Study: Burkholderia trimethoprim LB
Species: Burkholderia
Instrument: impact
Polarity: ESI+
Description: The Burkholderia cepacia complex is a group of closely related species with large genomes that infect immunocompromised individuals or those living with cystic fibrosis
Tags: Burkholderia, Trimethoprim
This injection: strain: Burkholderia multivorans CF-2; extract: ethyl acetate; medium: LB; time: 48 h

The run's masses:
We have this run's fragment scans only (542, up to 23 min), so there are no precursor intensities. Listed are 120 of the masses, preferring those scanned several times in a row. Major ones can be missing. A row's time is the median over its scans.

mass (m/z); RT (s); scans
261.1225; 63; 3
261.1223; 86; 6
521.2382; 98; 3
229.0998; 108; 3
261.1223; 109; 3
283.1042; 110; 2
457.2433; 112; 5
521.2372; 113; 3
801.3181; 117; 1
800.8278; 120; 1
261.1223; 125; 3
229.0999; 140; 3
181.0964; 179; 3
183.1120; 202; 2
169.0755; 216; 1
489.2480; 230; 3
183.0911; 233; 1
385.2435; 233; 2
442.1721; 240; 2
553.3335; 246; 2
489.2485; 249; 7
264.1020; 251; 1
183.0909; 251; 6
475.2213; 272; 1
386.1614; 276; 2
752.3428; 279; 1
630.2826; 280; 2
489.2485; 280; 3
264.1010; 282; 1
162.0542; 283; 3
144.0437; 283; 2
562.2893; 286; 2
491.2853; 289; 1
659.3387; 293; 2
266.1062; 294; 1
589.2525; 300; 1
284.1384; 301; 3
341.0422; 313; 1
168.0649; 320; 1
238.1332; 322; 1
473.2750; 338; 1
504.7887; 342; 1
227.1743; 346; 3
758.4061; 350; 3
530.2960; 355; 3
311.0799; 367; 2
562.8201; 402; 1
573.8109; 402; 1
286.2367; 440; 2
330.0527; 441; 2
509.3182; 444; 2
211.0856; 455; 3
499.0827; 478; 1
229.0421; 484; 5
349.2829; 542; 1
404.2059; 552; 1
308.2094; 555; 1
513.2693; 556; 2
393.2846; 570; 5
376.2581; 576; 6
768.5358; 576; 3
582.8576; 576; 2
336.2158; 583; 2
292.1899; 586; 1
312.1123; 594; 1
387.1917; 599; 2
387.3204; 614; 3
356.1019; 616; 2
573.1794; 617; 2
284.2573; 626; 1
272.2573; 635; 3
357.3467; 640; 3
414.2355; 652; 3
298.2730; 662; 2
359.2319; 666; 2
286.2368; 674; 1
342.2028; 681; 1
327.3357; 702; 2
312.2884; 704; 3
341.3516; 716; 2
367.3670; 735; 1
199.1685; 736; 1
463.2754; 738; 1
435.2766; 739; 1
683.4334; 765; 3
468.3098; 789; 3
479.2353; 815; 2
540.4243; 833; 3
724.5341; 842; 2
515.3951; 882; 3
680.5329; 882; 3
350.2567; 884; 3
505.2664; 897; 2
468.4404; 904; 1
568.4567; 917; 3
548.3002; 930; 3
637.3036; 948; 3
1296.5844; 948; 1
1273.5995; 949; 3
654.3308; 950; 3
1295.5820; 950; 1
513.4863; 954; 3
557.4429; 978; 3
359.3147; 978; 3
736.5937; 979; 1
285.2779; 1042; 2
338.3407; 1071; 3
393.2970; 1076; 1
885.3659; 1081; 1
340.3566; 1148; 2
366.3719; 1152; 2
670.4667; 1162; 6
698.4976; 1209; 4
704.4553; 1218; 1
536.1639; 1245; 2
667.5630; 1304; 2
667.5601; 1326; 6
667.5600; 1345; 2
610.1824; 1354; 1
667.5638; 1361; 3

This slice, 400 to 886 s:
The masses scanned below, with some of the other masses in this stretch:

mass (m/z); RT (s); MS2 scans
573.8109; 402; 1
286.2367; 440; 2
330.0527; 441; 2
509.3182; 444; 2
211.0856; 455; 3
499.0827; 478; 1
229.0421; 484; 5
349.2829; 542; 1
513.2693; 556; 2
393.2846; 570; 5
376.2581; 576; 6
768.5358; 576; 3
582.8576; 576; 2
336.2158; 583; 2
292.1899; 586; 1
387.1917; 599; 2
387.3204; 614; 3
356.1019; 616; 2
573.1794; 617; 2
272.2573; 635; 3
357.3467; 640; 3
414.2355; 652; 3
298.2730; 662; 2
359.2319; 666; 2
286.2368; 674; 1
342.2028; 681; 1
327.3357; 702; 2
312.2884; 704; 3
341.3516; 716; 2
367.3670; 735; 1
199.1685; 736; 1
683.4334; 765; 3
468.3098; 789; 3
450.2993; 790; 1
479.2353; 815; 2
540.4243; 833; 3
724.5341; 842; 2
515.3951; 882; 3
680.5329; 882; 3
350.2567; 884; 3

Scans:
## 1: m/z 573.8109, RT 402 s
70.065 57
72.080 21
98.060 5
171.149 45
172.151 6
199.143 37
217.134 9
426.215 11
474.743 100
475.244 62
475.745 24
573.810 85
By mass alone: 171.149 C9H19N2O+, 98.060 C5H8NO+, 72.080 C4H10N+, 70.065 C4H8N+. Commonly read as 70.065 (proline immonium), though other structures fit.

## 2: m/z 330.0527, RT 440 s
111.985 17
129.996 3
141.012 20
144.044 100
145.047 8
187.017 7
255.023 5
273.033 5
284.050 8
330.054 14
[M+H]+ of C15H11N3O4S, probably Indolokine A3, O=C(O)CNC(=O)c1csc(C(=O)c2c[nH]c3ccccc23)n1. (p = 0.79). Likely class: Carboxylic acids and derivatives.
Ranked candidates for C15H11N3O4S [M+H]+:
- 0.79 Indolokine A3, O=C(O)CNC(=O)c1csc(C(=O)c2c[nH]c3ccccc23)n1
- 0.21 something else

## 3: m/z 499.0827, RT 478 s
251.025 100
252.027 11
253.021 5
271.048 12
Best ion formula, uncertain: C22H20NaO12+.

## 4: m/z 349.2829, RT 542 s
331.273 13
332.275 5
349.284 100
Neutral losses: H2O to 331.273. Ion formula C21H37N2O2+; adduct and structure open. (p = 0.99)

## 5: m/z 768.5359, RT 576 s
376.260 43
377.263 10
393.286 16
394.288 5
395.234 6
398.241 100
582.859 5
[2M+NH4]+ of C21H33N3O3; best candidate, uncertain: CC(C)(C)C(=O)Nc1cc(NC(=O)C(C)(C)C)cc(NC(=O)C(C)(C)C)c1. This ion alone may not settle the call. (p = 0.60)

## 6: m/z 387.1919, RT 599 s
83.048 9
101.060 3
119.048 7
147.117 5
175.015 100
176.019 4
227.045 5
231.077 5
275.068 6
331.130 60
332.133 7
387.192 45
Neutral losses: C4H8 to 331.130. Ranked ion formulas (unconfirmed): C19H32O6P+ 0.53; C24H28NaO3+ 0.09. Top candidate: [M+H]+ of C19H31O6P. Assuming C19H32O6P+: assigned product ions: 331.130 C15H24O6P+, 175.015 C6H8O4P+, 119.048 C8H7O+, 83.048 C5H7O+.

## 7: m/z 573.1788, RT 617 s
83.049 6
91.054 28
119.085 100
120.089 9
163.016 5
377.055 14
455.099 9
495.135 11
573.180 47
By mass alone: 119.085 C9H11+, 91.054 C7H7+, 83.049 C5H7O+. Commonly read as 91.054 (benzyl or tropylium), though other structures fit.

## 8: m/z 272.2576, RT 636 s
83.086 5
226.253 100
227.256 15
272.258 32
Neutral losses: CH2O2 to 226.253. Fragments: 226.253 C15H32N+, 83.086 C6H11+. Tentatively 2-aminohexadecanoic acid, CCCCCCCCCCCCCCC(N)C(=O)O or a related isomer (C16H33NO2, [M+H]+). (p = 0.53)

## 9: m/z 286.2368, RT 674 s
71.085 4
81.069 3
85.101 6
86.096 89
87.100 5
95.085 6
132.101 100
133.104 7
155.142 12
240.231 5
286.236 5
Tentatively 2-(decanoylamino)hexanoic acid, CCCCCCCCCC(=O)NC(CCCC)C(=O)O or a related isomer (C16H31NO3, [M+H]+). (p = 0.51)

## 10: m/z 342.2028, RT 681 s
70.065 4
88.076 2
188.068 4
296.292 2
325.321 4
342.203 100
[M+Na]+ of C19H29NO3; best candidate, uncertain: Phe-C10:0, CCCCCCCCCC(=O)NC(Cc1ccccc1)C(=O)O. (p = 0.55).
Ranked candidates for C19H29NO3 [M+Na]+:
- 0.55 Phe-C10:0, CCCCCCCCCC(=O)NC(Cc1ccccc1)C(=O)O
- 0.45 something else

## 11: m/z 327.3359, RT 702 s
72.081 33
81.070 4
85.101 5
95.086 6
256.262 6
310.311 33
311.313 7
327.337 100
Likely palmitoylputrescine, CCCCCCCCCCCCCCCC(=O)NCCCCN or a close isomer (C20H42N2O, [M+H]+). (p = 0.74)

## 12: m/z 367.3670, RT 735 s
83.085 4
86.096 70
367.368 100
Ion formula C23H47N2O+; adduct and structure open. (p = 0.91)

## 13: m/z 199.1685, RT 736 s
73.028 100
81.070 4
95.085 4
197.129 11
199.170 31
Assigned ions: 81.070 C6H9+, 73.028 C3H5O2+. Likely the lipid FA 12:1 (C12H22O2, [M+H]+). (p = 0.84)

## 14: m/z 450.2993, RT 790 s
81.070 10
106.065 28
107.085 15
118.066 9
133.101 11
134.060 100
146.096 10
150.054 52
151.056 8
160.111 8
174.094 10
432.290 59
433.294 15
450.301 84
Neutral losses: H2O to 432.290. Best ion formula, uncertain: C29H40NO3+. (p = 0.70)

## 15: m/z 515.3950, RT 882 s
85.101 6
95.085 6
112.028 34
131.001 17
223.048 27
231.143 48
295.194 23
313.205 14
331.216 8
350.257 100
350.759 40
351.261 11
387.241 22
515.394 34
By mass alone: 95.085 C7H11+, 85.101 C6H13+.

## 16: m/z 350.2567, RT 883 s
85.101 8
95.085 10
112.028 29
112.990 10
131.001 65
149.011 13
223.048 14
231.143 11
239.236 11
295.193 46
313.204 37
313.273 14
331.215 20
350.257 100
By mass alone: 95.085 C7H11+, 85.101 C6H13+.

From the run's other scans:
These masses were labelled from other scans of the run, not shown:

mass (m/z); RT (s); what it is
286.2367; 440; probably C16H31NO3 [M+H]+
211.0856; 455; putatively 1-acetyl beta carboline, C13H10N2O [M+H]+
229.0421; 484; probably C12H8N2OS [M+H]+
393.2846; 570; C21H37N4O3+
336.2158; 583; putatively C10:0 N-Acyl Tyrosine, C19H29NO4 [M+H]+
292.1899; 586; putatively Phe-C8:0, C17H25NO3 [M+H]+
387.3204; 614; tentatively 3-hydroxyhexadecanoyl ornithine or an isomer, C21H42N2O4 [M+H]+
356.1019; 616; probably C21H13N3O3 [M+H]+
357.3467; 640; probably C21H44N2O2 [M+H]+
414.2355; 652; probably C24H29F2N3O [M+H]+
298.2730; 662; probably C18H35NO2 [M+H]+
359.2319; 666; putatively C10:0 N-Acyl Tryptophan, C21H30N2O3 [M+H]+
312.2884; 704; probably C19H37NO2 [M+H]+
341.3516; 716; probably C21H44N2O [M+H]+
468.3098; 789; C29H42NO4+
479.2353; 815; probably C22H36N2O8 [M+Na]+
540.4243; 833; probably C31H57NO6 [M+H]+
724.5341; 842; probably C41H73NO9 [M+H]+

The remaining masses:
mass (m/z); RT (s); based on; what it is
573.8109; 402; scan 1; unassigned
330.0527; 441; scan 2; likely Indolokine A3, C15H11N3O4S [M+H]+
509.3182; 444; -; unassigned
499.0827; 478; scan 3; tentatively C22H20NaO12+
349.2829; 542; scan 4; C21H37N2O2+
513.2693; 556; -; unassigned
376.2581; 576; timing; probably [M+H]+ of the molecule that gives 768.5358 (C21H33N3O3), usually a lab contaminant
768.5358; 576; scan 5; tentatively CC(C)(C)C(=O)Nc1cc(NC(=O)C(C)(C)C)cc(NC(=O)C(C)(C)C)c1, C21H33N3O3 [2M+NH4]+, usually a lab contaminant
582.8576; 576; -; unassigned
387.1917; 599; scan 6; unassigned
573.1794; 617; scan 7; unassigned
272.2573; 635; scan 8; tentatively 2-aminohexadecanoic acid or an isomer, C16H33NO2 [M+H]+
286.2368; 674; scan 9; tentatively 2-(decanoylamino)hexanoic acid or an isomer, C16H31NO3 [M+H]+
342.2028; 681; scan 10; tentatively Phe-C10:0, C19H29NO3 [M+Na]+
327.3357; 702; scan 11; likely palmitoylputrescine or an isomer, C20H42N2O [M+H]+
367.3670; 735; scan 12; C23H47N2O+
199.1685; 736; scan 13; likely FA 12:1, C12H22O2 [M+H]+
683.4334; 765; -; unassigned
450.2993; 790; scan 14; tentatively C29H40NO3+
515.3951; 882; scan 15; unassigned
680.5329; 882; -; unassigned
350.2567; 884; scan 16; unassigned

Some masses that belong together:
- At 576 s, 2 masses probably come from one molecule, tentatively CC(C)(C)C(=O)Nc1cc(NC(=O)C(C)(C)C)cc(NC(=O)C(C)(C)C)c1 (C21H33N3O3), usually a lab contaminant: 768.5358 [2M+NH4]+ and 376.2581 [M+H]+.